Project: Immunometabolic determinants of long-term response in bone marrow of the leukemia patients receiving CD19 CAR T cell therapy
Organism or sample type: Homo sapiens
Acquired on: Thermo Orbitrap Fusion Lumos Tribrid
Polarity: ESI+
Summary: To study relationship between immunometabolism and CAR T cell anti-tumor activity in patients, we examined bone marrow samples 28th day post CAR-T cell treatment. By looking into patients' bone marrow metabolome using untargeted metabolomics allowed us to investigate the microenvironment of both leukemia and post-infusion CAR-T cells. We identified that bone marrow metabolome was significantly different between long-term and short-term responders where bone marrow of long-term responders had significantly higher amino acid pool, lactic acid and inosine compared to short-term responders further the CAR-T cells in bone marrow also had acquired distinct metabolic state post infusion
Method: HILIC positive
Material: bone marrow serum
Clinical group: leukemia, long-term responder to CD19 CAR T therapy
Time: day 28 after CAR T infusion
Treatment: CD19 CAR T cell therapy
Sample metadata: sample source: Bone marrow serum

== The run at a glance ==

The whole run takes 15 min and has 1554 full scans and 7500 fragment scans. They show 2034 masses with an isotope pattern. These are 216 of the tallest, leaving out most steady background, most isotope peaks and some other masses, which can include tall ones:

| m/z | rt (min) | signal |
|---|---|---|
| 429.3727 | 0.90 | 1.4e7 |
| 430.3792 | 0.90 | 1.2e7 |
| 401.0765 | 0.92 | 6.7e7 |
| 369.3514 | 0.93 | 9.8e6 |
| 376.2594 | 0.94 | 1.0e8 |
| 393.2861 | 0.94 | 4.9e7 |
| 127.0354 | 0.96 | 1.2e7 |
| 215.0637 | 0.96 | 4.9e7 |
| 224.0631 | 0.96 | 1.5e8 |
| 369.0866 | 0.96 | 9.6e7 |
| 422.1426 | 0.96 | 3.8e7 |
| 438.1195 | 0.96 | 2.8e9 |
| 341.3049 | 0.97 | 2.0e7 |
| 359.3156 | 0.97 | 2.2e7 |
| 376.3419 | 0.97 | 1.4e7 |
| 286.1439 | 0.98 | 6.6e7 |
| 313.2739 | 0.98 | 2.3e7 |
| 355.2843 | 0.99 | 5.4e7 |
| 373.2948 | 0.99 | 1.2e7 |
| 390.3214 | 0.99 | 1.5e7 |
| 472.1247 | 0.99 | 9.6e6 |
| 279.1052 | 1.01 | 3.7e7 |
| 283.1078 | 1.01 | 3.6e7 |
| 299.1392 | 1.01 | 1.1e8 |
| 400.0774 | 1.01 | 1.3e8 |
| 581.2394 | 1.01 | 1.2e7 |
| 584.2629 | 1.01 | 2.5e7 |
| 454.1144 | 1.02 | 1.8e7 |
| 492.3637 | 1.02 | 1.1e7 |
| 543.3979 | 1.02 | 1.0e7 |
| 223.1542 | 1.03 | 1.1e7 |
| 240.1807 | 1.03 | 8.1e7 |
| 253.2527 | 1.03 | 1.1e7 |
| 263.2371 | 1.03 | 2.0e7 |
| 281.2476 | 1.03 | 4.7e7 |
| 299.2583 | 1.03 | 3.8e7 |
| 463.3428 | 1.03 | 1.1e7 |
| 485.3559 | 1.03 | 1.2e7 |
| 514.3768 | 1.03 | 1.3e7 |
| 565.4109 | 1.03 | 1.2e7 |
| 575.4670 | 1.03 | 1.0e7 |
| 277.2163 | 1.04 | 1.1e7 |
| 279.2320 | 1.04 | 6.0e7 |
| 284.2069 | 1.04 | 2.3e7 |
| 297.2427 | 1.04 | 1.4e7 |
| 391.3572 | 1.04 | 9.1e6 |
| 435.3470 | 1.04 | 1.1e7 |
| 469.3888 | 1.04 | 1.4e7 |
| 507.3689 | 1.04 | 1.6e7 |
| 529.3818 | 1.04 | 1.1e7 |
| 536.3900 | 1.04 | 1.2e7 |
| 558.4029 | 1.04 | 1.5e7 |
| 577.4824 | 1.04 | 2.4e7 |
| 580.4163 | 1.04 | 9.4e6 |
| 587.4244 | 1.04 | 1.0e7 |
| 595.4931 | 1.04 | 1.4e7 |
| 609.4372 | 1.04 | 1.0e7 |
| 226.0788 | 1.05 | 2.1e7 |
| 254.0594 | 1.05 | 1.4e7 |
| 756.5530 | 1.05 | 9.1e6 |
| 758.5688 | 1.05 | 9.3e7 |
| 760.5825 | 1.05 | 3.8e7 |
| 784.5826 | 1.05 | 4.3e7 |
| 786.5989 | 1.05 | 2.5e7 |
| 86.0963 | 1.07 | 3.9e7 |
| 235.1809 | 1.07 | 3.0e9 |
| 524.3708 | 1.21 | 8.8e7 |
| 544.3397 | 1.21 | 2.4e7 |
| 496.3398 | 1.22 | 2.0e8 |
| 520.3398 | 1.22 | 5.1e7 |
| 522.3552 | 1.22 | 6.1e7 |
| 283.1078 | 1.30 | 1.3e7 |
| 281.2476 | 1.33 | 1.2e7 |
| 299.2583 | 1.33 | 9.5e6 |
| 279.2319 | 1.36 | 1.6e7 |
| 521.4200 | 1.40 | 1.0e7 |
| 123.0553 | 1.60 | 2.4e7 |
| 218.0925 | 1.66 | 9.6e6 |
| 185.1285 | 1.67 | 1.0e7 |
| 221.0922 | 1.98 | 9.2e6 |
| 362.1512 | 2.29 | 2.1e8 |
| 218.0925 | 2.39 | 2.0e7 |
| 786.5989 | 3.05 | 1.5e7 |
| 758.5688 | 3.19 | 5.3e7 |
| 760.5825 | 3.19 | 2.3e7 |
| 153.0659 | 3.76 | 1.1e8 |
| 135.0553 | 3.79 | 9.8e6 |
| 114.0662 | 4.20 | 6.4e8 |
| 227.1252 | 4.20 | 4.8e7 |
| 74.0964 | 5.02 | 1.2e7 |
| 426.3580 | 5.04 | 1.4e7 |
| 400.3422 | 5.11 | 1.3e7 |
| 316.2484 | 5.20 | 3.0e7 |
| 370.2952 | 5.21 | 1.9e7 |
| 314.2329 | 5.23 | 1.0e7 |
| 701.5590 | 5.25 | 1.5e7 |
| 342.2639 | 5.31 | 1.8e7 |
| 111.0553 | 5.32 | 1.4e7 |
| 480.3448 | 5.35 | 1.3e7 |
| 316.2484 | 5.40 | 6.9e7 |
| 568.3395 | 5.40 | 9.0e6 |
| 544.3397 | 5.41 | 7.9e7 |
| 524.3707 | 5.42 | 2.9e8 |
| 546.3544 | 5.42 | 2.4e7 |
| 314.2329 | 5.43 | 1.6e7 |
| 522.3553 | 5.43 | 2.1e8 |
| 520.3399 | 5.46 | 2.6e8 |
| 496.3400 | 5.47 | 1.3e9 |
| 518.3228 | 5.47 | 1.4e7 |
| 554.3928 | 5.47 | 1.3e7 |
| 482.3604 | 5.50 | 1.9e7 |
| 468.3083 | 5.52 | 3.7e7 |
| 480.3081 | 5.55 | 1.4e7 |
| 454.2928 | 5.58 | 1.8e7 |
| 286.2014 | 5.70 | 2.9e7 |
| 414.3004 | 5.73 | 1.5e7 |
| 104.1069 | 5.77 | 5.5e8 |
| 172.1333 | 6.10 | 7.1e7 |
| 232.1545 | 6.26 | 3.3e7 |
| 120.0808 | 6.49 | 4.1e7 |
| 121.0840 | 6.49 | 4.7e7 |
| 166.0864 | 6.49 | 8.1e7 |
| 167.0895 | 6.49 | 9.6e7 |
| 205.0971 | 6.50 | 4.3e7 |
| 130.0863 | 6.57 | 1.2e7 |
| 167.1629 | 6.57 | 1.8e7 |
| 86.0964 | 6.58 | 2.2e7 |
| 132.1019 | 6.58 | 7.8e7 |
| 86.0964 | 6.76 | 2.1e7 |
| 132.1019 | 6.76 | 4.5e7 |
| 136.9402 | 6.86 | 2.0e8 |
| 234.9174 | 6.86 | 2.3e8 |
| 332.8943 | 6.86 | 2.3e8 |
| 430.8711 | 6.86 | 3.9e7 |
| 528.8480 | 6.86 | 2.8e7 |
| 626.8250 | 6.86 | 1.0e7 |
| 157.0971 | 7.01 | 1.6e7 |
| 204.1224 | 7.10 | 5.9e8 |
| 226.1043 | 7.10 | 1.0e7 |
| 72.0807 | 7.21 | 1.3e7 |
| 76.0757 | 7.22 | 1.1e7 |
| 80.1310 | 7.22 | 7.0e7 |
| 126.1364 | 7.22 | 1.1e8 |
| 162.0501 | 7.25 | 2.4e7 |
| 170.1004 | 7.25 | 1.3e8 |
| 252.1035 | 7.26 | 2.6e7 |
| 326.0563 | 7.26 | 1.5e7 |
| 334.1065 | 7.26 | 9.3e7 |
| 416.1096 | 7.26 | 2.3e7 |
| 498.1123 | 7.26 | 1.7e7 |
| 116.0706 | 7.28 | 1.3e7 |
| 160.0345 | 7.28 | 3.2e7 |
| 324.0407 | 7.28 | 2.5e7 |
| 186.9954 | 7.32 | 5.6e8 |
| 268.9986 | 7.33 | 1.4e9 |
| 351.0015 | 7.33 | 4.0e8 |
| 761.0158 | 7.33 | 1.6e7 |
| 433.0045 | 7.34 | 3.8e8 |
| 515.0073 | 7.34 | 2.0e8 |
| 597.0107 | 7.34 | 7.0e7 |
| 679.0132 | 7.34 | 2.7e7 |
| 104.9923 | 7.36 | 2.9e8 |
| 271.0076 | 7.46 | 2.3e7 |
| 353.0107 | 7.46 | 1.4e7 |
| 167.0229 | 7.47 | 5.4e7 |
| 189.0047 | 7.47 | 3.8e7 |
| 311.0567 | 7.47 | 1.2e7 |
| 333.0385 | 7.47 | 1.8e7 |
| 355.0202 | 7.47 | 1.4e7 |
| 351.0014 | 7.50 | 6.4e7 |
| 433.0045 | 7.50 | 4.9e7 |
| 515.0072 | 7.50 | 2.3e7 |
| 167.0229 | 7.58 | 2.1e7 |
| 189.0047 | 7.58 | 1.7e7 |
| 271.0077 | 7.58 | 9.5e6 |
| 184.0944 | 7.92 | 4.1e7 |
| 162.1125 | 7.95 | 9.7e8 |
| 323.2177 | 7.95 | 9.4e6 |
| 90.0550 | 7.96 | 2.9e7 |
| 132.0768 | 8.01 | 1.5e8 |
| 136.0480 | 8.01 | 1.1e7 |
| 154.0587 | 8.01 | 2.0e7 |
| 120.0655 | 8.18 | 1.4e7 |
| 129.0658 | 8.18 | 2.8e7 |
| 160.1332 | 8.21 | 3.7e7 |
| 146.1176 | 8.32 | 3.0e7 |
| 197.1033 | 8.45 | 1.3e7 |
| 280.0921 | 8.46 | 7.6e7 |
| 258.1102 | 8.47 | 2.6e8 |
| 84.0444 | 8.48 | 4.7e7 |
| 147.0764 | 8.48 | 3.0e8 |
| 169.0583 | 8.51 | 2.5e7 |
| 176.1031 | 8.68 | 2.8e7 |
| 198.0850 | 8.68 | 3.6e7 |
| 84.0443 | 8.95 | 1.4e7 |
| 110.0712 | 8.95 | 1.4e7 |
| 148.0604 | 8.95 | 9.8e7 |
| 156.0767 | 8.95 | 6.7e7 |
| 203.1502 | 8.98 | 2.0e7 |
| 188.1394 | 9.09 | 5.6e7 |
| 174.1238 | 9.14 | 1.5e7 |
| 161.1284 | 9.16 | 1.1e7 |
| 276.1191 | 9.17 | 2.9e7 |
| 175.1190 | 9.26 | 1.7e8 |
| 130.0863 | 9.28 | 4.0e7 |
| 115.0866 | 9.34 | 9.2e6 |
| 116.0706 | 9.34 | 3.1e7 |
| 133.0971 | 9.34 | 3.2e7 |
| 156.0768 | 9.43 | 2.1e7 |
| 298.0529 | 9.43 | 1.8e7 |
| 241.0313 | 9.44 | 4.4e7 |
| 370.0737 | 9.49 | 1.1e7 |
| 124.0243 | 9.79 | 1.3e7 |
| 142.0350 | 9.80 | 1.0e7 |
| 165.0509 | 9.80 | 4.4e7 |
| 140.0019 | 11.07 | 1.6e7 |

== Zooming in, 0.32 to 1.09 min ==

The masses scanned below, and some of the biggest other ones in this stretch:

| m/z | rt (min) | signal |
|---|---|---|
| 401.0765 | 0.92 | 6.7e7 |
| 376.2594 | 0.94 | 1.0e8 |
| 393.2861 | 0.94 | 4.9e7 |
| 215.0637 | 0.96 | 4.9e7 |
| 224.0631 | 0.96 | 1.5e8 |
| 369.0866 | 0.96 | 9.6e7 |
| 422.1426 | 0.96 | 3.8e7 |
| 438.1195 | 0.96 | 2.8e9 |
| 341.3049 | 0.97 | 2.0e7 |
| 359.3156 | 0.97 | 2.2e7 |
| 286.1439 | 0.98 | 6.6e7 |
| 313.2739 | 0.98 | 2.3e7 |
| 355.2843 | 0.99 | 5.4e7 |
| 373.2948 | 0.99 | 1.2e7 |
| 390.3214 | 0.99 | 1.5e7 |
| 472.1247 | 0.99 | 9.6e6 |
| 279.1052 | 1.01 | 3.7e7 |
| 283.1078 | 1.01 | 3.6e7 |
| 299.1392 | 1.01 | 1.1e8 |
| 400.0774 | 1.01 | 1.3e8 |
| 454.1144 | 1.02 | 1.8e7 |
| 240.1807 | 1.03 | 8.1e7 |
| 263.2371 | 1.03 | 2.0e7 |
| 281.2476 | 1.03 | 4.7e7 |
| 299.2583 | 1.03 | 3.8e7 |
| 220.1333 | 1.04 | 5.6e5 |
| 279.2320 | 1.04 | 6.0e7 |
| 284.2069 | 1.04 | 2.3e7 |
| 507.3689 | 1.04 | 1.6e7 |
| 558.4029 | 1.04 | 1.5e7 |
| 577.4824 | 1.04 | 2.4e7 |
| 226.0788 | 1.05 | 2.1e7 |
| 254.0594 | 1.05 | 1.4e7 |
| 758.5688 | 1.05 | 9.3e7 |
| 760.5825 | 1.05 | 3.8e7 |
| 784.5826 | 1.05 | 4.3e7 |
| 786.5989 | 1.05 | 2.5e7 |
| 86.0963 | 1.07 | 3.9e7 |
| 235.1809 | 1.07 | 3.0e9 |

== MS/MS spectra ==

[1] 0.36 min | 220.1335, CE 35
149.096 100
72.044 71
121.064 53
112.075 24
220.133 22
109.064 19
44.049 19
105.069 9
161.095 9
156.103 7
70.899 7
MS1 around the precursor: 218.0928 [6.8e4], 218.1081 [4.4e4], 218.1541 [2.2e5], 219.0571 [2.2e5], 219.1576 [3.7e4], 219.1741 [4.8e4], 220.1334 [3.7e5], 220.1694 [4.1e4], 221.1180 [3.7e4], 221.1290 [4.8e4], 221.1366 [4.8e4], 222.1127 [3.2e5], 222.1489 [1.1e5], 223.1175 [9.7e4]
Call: The ion is C13H18NO2+. (p = 0.98).
Peaks: 44.049 = C2H6N+ | 72.044 = C3H6NO+ | 105.069 = C8H9+ | 109.064 = C7H9O+ | 112.075 = C6H10NO+ | 121.064 = C8H9O+ | 149.096 = C10H13O+ | 161.095 = C11H13O+ | 220.133 = C13H18NO2+ precursor

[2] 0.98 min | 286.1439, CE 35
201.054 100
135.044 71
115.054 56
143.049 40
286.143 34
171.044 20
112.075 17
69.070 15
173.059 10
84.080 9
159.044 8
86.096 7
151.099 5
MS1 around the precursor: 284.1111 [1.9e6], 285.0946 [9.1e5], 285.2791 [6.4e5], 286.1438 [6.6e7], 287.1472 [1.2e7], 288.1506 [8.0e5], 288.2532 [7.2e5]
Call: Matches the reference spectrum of Piperine. Formula C17H19NO3, ion [M+H]+, structure O=C(C=CC=Cc1ccc2c(c1)OCO2)N1CCCCC1.
Peaks: 69.070 = C5H9+ | 84.080 = C5H10N+ tetrahydropyridinium (piperidine type) | 86.096 = C5H12N+ (piece *N1CCCCC1) | 112.075 = C6H10NO+ (piece *C(=O)N1CCCCC1) | 115.054 = C9H7+ | 135.044 = C8H7O2+ | 143.049 = C10H7O+ | 159.044 = C10H7O2+ | 171.044 = C11H7O2+ | 173.059 = C11H9O2+ (piece *C=CC=Cc1ccc2c(c1)OCO2) | 201.054 = C12H9O3+ (piece *C(=O)C=CC=Cc1ccc2c(c1)OCO2) | 286.143 = C17H20NO3+ precursor

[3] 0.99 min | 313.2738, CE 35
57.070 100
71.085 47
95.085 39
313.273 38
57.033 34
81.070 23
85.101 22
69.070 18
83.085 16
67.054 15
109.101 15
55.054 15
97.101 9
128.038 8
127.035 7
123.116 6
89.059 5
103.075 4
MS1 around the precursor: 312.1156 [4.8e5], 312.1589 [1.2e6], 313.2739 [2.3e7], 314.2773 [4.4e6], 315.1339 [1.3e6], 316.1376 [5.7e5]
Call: The ion is C19H37O3+. (p = 1.00). Likely class: Glycerolipids.
Peaks: 55.054 = C4H7+ | 57.033 = C3H5O+ | 57.070 = C4H9+ | 67.054 = C5H7+ | 69.070 = C5H9+ | 71.085 = C5H11+ | 81.070 = C6H9+ | 83.085 = C6H11+ | 85.101 = C6H13+ | 95.085 = C7H11+ | 97.101 = C7H13+ | 103.075 = C5H11O2+ | 109.101 = C8H13+ | 123.116 = C9H15+ | 313.273 = C19H37O3+ precursor

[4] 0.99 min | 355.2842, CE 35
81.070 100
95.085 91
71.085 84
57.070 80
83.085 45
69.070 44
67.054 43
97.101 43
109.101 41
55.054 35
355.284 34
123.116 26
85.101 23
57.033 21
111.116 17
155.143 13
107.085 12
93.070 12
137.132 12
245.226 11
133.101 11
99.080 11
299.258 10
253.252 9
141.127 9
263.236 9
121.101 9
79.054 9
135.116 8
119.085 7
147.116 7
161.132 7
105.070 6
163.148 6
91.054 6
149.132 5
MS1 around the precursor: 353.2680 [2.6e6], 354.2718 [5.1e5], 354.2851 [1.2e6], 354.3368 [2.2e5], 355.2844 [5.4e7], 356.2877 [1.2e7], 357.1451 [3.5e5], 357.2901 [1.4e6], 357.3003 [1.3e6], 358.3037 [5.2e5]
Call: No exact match. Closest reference: MG 18:1 ([M+H-H2O]+ 339.2894), shifted by +15.9949 (+O). Ion formula C21H39O4+. Likely change: an extra oxygen (hydroxylated or oxidized form). Treat the relationship as a lead only.
Peaks: 55.054 = C4H7+ | 57.033 = C3H5O+ | 57.070 = C4H9+ | 67.054 = C5H7+ | 69.070 = C5H9+ | 71.085 = C5H11+ | 79.054 = C6H7+ | 81.070 = C6H9+ | 83.085 = C6H11+ | 85.101 = C6H13+ | 91.054 = C7H7+ | 93.070 = C7H9+ | 95.085 = C7H11+ | 97.101 = C7H13+ | 99.080 = C6H11O+ | 105.070 = C8H9+ | 107.085 = C8H11+ | 109.101 = C8H13+ | 111.116 = C8H15+ | 121.101 = C9H13+ | 123.116 = C9H15+ | 133.101 = C10H13+ | 135.116 = C10H15+ | 137.132 = C10H17+ | 149.132 = C11H17+ | 163.148 = C12H19+ | 263.236 = C18H31O+ | 355.284 = C21H39O4+ precursor

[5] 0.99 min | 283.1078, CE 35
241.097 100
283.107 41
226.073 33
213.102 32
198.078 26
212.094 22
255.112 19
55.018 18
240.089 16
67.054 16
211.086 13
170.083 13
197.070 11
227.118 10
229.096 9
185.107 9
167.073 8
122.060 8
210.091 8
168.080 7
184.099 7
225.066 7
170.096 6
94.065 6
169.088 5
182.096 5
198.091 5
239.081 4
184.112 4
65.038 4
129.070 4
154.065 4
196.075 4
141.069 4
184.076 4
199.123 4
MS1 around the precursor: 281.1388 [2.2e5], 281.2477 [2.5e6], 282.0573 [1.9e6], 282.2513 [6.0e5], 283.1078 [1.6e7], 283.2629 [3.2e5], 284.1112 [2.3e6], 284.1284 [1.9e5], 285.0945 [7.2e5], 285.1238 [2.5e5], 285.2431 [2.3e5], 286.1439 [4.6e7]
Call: The ion is C16H15N2O3+. (p = 0.99).
Peaks: 55.018 = C3H3O+ | 65.038 = C5H5+ | 67.054 = C5H7+ | 94.065 = C6H8N+ | 122.060 = C7H8NO+ | 129.070 = C10H9+ | 168.080 = C12H10N+ | 170.083 = C11H10N2+• | 170.096 = C12H12N+ | 182.096 = C13H12N+ | 184.112 = C13H14N+ | 185.107 = C12H13N2+ | 197.070 = C12H9N2O+ | 198.078 = C12H10N2O+• | 198.091 = C13H12NO+ | 210.091 = C14H12NO+ | 211.086 = C13H11N2O+ | 212.094 = C13H12N2O+• | 213.102 = C13H13N2O+ | 225.066 = C13H9N2O2+ | 226.073 = C13H10N2O2+• | 227.118 = C14H15N2O+ | 229.096 = C13H13N2O2+ | 239.081 = C14H11N2O2+ | 240.089 = C14H12N2O2+• | 241.097 = C14H13N2O2+ | 255.112 = C15H15N2O2+ | 283.107 = C16H15N2O3+ precursor

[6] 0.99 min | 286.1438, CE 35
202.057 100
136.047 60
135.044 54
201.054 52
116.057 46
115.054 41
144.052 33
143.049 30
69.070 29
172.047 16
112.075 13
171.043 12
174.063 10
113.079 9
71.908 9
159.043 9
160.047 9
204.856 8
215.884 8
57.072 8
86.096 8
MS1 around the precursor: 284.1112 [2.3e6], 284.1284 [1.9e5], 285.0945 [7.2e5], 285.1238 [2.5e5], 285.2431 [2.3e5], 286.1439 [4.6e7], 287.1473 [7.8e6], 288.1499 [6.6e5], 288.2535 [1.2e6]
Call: The ion is C17H20NO3+. Much of the strong signal is not assigned to this ion.

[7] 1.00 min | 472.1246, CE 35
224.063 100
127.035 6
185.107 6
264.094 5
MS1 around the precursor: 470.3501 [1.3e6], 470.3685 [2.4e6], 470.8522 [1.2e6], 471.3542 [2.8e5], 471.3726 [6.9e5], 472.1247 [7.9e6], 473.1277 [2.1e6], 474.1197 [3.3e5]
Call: The ion is C22H20F2N5O3S+. Another ion of the same compound would help confirm this. (p = 0.92).
Peaks: 127.035 = C7H5F2+ | 224.063 = C10H8F2N3O+ | 264.094 = C13H12F2N3O+

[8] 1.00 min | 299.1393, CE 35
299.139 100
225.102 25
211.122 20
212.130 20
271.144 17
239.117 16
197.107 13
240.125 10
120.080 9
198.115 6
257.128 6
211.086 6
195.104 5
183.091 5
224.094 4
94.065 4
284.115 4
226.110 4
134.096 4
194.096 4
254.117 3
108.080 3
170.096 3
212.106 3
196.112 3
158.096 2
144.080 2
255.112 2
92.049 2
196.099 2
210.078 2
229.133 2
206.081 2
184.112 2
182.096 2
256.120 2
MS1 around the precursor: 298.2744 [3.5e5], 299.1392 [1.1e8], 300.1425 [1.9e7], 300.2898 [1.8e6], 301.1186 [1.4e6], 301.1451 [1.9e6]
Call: The ion is C17H19N2O3+. (p = 0.99).
Peaks: 92.049 = C6H6N+ | 94.065 = C6H8N+ | 108.080 = C7H10N+ | 120.080 = C8H10N+ | 134.096 = C9H12N+ | 144.080 = C10H10N+ | 158.096 = C11H12N+ | 170.096 = C12H12N+ | 182.096 = C13H12N+ | 183.091 = C12H11N2+ | 184.112 = C13H14N+ | 194.096 = C14H12N+ | 195.104 = C14H13N+• | 196.112 = C14H14N+ | 197.107 = C13H13N2+ | 198.115 = C13H14N2+• | 206.081 = C11H12NO3+ | 211.086 = C13H11N2O+ | 211.122 = C14H15N2+ | 212.106 = C14H14NO+ | 212.130 = C14H16N2+• | 224.094 = C14H12N2O+• | 225.102 = C14H13N2O+ | 226.110 = C14H14N2O+• | 229.133 = C14H17N2O+ | 239.117 = C15H15N2O+ | 240.125 = C15H16N2O+• | 254.117 = C16H16NO2+ | 255.112 = C15H15N2O2+ | 257.128 = C15H17N2O2+ | 271.144 = C16H19N2O2+ | 284.115 = C16H16N2O3+• | 299.139 = C17H19N2O3+ precursor

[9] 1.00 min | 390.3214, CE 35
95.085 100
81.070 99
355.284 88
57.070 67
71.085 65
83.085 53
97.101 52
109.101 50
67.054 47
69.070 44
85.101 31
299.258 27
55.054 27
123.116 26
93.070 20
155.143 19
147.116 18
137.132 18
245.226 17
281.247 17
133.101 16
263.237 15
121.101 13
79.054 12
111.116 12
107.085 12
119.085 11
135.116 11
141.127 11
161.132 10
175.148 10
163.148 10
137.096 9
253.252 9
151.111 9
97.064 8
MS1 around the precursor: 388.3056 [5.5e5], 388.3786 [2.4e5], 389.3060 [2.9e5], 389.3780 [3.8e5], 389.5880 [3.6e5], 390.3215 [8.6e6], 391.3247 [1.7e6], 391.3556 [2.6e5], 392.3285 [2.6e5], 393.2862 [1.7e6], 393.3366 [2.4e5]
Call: Tentatively the lipid MG 18:1;O (C21H40O5, [M+NH4]+). (p = 0.67).
Peaks: 55.054 = C4H7+ | 57.070 = C4H9+ | 67.054 = C5H7+ | 69.070 = C5H9+ | 71.085 = C5H11+ | 79.054 = C6H7+ | 81.070 = C6H9+ | 83.085 = C6H11+ | 85.101 = C6H13+ | 93.070 = C7H9+ | 95.085 = C7H11+ | 97.064 = C6H9O+ | 97.101 = C7H13+ | 107.085 = C8H11+ | 109.101 = C8H13+ | 111.116 = C8H15+ | 119.085 = C9H11+ | 121.101 = C9H13+ | 123.116 = C9H15+ | 133.101 = C10H13+ | 135.116 = C10H15+ | 137.096 = C9H13O+ | 137.132 = C10H17+ | 141.127 = C9H17O+ | 147.116 = C11H15+ | 151.111 = C10H15O+ | 155.143 = C10H19O+ | 161.132 = C12H17+ | 163.148 = C12H19+ | 175.148 = C13H19+ | 245.226 = C18H29+ | 253.252 = C17H33O+ | 263.237 = C18H31O+ | 281.247 = C18H33O2+ | 299.258 = C18H35O3+ | 355.284 = C21H39O4+

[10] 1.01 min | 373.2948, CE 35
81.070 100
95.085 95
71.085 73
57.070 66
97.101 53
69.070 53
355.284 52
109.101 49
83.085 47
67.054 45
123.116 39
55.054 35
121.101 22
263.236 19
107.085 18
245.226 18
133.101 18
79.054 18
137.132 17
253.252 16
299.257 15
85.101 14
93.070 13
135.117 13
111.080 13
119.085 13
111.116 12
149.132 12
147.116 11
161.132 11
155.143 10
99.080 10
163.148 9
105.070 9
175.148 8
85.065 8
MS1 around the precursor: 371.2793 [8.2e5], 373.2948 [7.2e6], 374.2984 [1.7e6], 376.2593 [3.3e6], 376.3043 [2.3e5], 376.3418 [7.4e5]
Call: Comes out with scan 9, and together they fit one molecule, C21H40O5, as [M+NH4]+ there and [M+H]+ here. The ion is then C21H41O5+.
Peaks: 55.054 = C4H7+ | 57.070 = C4H9+ | 67.054 = C5H7+ | 69.070 = C5H9+ | 71.085 = C5H11+ | 79.054 = C6H7+ | 81.070 = C6H9+ | 83.085 = C6H11+ | 85.065 = C5H9O+ | 85.101 = C6H13+ | 93.070 = C7H9+ | 95.085 = C7H11+ | 97.101 = C7H13+ | 99.080 = C6H11O+ | 105.070 = C8H9+ | 107.085 = C8H11+ | 109.101 = C8H13+ | 111.080 = C7H11O+ | 111.116 = C8H15+ | 119.085 = C9H11+ | 121.101 = C9H13+ | 123.116 = C9H15+ | 133.101 = C10H13+ | 135.117 = C10H15+ | 137.132 = C10H17+ | 147.116 = C11H15+ | 149.132 = C11H17+ | 155.143 = C10H19O+ | 161.132 = C12H17+ | 163.148 = C12H19+ | 175.148 = C13H19+ | 245.226 = C18H29+ | 253.252 = C17H33O+ | 263.236 = C18H31O+ | 299.257 = C18H35O3+ | 355.284 = C21H39O4+

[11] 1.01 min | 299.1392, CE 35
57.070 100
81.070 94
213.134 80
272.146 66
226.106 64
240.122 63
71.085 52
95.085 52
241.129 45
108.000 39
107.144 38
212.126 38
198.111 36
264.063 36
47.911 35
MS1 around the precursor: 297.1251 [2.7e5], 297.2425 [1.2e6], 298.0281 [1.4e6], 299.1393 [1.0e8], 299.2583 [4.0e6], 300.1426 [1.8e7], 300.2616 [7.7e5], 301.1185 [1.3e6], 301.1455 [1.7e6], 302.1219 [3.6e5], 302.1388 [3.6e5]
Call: The ion is C17H19N2O3+. A better scan would help confirm this. Much of the strong signal is not assigned to this ion.

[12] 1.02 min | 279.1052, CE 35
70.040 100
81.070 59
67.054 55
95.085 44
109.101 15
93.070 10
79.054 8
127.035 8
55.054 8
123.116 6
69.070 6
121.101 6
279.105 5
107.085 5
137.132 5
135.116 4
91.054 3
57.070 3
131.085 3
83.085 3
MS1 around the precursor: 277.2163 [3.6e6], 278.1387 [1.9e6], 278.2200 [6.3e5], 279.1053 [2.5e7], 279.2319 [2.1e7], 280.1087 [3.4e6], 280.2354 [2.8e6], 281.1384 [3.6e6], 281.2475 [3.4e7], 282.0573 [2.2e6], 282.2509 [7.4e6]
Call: By mass alone: 137.132 C10H17+, 123.116 C9H15+, 121.101 C9H13+, 109.101 C8H13+, 107.085 C8H11+, 95.085 C7H11+, 93.070 C7H9+, 81.070 C6H9+, 79.054 C6H7+, 70.040 C2H4N3+, 69.070 C5H9+, 67.054 C5H7+, 55.054 C4H7+. No confident formula. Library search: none.

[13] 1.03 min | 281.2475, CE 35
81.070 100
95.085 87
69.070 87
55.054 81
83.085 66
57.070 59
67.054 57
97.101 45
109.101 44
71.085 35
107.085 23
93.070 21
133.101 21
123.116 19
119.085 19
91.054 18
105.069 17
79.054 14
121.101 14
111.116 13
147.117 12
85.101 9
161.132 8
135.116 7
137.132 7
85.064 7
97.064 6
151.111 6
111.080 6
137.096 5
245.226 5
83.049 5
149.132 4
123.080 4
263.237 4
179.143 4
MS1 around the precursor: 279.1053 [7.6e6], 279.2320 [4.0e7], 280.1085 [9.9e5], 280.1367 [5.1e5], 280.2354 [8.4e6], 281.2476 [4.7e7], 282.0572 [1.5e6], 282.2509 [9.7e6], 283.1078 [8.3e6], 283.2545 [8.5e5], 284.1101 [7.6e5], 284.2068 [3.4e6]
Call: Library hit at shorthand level: FA 18:2 | C18H32O2 | [M+H]+. Double-bond position and branching are not determined.
Peaks: 55.054 = C4H7+ | 57.070 = C4H9+ | 67.054 = C5H7+ | 69.070 = C5H9+ | 71.085 = C5H11+ | 79.054 = C6H7+ | 81.070 = C6H9+ | 83.049 = C5H7O+ | 83.085 = C6H11+ | 85.064 = C5H9O+ | 91.054 = C7H7+ | 93.070 = C7H9+ | 95.085 = C7H11+ | 97.064 = C6H9O+ | 97.101 = C7H13+ | 105.069 = C8H9+ | 107.085 = C8H11+ | 109.101 = C8H13+ | 111.080 = C7H11O+ | 111.116 = C8H15+ | 119.085 = C9H11+ | 121.101 = C9H13+ | 123.080 = C8H11O+ | 123.116 = C9H15+ | 133.101 = C10H13+ | 135.116 = C10H15+ | 137.096 = C9H13O+ | 137.132 = C10H17+ | 147.117 = C11H15+ | 149.132 = C11H17+

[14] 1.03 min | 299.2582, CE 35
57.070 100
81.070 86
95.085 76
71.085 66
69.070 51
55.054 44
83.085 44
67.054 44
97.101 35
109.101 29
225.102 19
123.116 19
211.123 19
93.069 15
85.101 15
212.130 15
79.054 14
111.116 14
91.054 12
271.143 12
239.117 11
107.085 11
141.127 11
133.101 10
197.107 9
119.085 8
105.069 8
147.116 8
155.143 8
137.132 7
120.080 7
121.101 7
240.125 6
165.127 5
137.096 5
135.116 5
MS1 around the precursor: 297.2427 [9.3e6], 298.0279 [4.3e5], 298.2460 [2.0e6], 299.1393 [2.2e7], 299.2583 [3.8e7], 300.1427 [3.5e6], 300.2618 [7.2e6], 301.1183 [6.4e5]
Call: The ion is C18H35O3+. (p = 1.00). Likely class: Fatty Acyls.
Peaks: 55.054 = C4H7+ | 57.070 = C4H9+ | 67.054 = C5H7+ | 69.070 = C5H9+ | 71.085 = C5H11+ | 79.054 = C6H7+ | 81.070 = C6H9+ | 83.085 = C6H11+ | 85.101 = C6H13+ | 91.054 = C7H7+ | 93.069 = C7H9+ | 95.085 = C7H11+ | 97.101 = C7H13+ | 105.069 = C8H9+ | 107.085 = C8H11+ | 109.101 = C8H13+ | 111.116 = C8H15+ | 119.085 = C9H11+ | 121.101 = C9H13+ | 123.116 = C9H15+ | 133.101 = C10H13+ | 135.116 = C10H15+ | 137.096 = C9H13O+ | 137.132 = C10H17+ | 141.127 = C9H17O+ | 147.116 = C11H15+ | 155.143 = C10H19O+

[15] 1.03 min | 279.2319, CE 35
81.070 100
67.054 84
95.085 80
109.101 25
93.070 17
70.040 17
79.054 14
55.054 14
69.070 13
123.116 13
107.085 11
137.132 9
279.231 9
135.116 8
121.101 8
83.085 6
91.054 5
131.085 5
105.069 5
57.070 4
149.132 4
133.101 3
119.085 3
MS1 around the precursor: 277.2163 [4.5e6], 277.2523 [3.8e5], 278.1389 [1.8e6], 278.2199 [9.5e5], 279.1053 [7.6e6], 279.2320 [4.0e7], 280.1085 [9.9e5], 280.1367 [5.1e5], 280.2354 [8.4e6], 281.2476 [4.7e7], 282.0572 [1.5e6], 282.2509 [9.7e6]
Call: The ion is C18H31O2+. (p = 1.00). Likely class: Fatty Acyls.
Peaks: 55.054 = C4H7+ | 57.070 = C4H9+ | 67.054 = C5H7+ | 69.070 = C5H9+ | 79.054 = C6H7+ | 81.070 = C6H9+ | 83.085 = C6H11+ | 91.054 = C7H7+ | 93.070 = C7H9+ | 95.085 = C7H11+ | 105.069 = C8H9+ | 107.085 = C8H11+ | 109.101 = C8H13+ | 121.101 = C9H13+ | 123.116 = C9H15+ | 131.085 = C10H11+ | 135.116 = C10H15+ | 137.132 = C10H17+ | 279.231 = C18H31O2+ precursor

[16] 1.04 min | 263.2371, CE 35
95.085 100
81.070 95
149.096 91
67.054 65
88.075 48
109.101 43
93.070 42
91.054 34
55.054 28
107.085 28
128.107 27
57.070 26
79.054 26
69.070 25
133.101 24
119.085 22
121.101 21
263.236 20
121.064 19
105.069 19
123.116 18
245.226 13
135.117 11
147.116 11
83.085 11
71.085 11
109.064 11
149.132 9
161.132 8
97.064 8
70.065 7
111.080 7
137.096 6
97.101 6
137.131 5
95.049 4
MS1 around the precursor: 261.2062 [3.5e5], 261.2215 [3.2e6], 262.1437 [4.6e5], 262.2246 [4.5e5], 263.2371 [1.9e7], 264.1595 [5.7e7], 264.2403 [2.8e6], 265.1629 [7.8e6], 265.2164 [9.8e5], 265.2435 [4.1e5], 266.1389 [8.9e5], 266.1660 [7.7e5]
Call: Comes out with scan 13, and the two masses fit one molecule, C18H32O2, as [M+H]+ there and [M+H-H2O]+ here. So this ion is probably C18H31O+.
Peaks: 55.054 = C4H7+ | 57.070 = C4H9+ | 67.054 = C5H7+ | 69.070 = C5H9+ | 71.085 = C5H11+ | 79.054 = C6H7+ | 81.070 = C6H9+ | 83.085 = C6H11+ | 91.054 = C7H7+ | 93.070 = C7H9+ | 95.049 = C6H7O+ | 95.085 = C7H11+ | 97.064 = C6H9O+ | 97.101 = C7H13+ | 105.069 = C8H9+ | 107.085 = C8H11+ | 109.064 = C7H9O+ | 109.101 = C8H13+ | 111.080 = C7H11O+ | 119.085 = C9H11+ | 121.064 = C8H9O+ | 121.101 = C9H13+ | 123.116 = C9H15+ | 133.101 = C10H13+ | 135.117 = C10H15+ | 137.096 = C9H13O+ | 137.131 = C10H17+ | 147.116 = C11H15+ | 149.096 = C10H13O+ | 149.132 = C11H17+ | 161.132 = C12H17+ | 245.226 = C18H29+ | 263.236 = C18H31O+ precursor

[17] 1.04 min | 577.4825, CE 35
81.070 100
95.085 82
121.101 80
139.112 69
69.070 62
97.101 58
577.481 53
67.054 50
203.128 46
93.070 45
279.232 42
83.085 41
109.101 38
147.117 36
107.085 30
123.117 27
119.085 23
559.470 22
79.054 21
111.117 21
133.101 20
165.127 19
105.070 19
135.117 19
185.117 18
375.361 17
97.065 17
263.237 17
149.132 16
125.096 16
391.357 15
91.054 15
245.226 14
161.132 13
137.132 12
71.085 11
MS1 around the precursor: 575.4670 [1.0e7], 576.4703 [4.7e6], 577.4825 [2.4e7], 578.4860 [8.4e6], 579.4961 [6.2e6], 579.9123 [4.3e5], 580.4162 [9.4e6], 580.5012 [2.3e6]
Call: Tentatively the lipid FA 36:3;O4 (C36H66O6, [M+H-H2O]+). (p = 0.66).
Peaks: 67.054 = C5H7+ | 69.070 = C5H9+ | 71.085 = C5H11+ | 79.054 = C6H7+ | 81.070 = C6H9+ | 83.085 = C6H11+ | 91.054 = C7H7+ | 93.070 = C7H9+ | 95.085 = C7H11+ | 97.065 = C6H9O+ | 97.101 = C7H13+ | 105.070 = C8H9+ | 107.085 = C8H11+ | 109.101 = C8H13+ | 111.117 = C8H15+ | 119.085 = C9H11+ | 121.101 = C9H13+ | 123.117 = C9H15+ | 125.096 = C8H13O+ | 133.101 = C10H13+ | 135.117 = C10H15+ | 137.132 = C10H17+ | 139.112 = C9H15O+ | 147.117 = C11H15+ | 149.132 = C11H17+ | 161.132 = C12H17+ | 165.127 = C11H17O+ | 185.117 = C10H17O3+ | 203.128 = C10H19O4+ | 245.226 = C18H29+ | 263.237 = C18H31O+ | 279.232 = C18H31O2+ | 375.361 = C26H47O+ | 391.357 = C26H47O2+ | 559.470 = C36H63O4+ | 577.481 = C36H65O5+ precursor

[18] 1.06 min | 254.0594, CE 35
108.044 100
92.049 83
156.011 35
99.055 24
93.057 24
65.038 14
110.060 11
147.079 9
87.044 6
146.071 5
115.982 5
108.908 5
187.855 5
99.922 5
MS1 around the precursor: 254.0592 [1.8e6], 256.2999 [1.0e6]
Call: C10H12N3O3S+; most likely C10H11N3O3S as [M+H]+. No structure assigned. (p = 0.98). Likely class: Benzene and substituted derivatives.
Peaks: 65.038 = C5H5+ | 87.044 = C4H7O2+ | 92.049 = C6H6N+ | 93.057 = C6H7N+• | 99.055 = C4H7N2O+ | 108.044 = C6H6NO+ | 110.060 = C6H8NO+ | 146.071 = C8H8N3+ | 156.011 = C6H6NO2S+

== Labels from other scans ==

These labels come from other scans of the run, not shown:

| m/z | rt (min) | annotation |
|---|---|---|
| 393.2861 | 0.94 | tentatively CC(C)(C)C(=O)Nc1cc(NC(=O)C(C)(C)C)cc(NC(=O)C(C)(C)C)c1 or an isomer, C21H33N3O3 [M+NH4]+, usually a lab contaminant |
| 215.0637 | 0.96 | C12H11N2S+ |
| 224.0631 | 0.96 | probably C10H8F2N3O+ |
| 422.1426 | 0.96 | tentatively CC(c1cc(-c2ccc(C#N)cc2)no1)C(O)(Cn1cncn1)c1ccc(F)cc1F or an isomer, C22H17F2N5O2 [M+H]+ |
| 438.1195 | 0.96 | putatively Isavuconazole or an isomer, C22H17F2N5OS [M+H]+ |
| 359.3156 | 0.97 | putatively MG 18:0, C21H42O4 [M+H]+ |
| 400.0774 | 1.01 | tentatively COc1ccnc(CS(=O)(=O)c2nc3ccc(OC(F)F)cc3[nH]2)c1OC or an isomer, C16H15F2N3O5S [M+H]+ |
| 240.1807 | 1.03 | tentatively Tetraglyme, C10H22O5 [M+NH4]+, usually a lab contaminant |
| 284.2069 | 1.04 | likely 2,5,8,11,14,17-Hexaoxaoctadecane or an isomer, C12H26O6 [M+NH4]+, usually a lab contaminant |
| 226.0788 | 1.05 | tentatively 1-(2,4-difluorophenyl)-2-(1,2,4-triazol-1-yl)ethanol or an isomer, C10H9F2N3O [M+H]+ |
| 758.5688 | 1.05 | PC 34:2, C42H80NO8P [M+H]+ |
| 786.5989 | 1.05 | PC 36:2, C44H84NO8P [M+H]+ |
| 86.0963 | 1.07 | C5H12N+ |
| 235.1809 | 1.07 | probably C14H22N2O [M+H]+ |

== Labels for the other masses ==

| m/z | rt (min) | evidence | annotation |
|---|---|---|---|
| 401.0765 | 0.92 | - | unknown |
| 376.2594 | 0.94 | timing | probably [M+H]+ of the molecule that gives 393.2861 (C21H33N3O3), usually a lab contaminant |
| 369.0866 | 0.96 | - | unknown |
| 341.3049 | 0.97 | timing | probably [M+H-H2O]+ of the molecule that gives 359.3156 (putatively MG 18:0) |
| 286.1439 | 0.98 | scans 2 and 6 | putatively Piperine, C17H19NO3 [M+H]+ |
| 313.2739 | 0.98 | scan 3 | C19H37O3+ |
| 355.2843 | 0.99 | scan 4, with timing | probably [M+H-H2O]+ of the molecule that gives 390.3214 (tentatively MG 18:1;O) |
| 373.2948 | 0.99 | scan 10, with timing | probably [M+H]+ of the molecule that gives 390.3214 (tentatively MG 18:1;O) |
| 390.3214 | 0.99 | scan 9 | tentatively MG 18:1;O, C21H40O5 [M+NH4]+ |
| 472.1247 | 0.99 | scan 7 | probably C22H20F2N5O3S+ |
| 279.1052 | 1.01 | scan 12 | unknown |
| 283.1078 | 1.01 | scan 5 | C16H15N2O3+ |
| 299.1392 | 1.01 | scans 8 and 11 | C17H19N2O3+ |
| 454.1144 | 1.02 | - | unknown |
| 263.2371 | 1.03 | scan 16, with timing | probably [M+H-H2O]+ of the molecule that gives 281.2476 (putatively FA 18:2) |
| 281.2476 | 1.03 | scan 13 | putatively FA 18:2, C18H32O2 [M+H]+ |
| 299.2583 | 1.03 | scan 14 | C18H35O3+ |
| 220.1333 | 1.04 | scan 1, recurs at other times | C13H18NO2+ (perhaps background, or a peak's tail) |
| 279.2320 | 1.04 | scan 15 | C18H31O2+ |
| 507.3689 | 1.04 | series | likely a PEG-type polymer or detergent, one of a series 44.026 Da apart in neutral mass |
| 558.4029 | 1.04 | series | likely a PEG-type polymer or detergent, one of a series 44.026 Da apart in neutral mass |
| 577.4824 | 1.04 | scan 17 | tentatively FA 36:3;O4, C36H66O6 [M+H-H2O]+ |
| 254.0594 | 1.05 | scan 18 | probably C10H11N3O3S [M+H]+ |
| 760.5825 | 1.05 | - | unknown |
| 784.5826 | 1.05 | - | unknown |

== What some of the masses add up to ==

- At 0.94 min, 2 masses probably come from one molecule, tentatively CC(C)(C)C(=O)Nc1cc(NC(=O)C(C)(C)C)cc(NC(=O)C(C)(C)C)c1 or an isomer (C21H33N3O3), usually a lab contaminant: 393.2861 [M+NH4]+ and 376.2594 [M+H]+.
- At 0.97 min, 2 masses probably come from one molecule, putatively MG 18:0 (C21H42O4): 359.3156 [M+H]+ and 341.3049 [M+H-H2O]+.
- At 0.99 min, 3 masses probably come from one molecule, tentatively MG 18:1;O (C21H40O5): 390.3214 [M+NH4]+, 373.2948 [M+H]+ and 355.2843 [M+H-H2O]+.
- At 1.03 min, 2 masses probably come from one molecule, putatively FA 18:2 (C18H32O2): 281.2476 [M+H]+ and 263.2371 [M+H-H2O]+.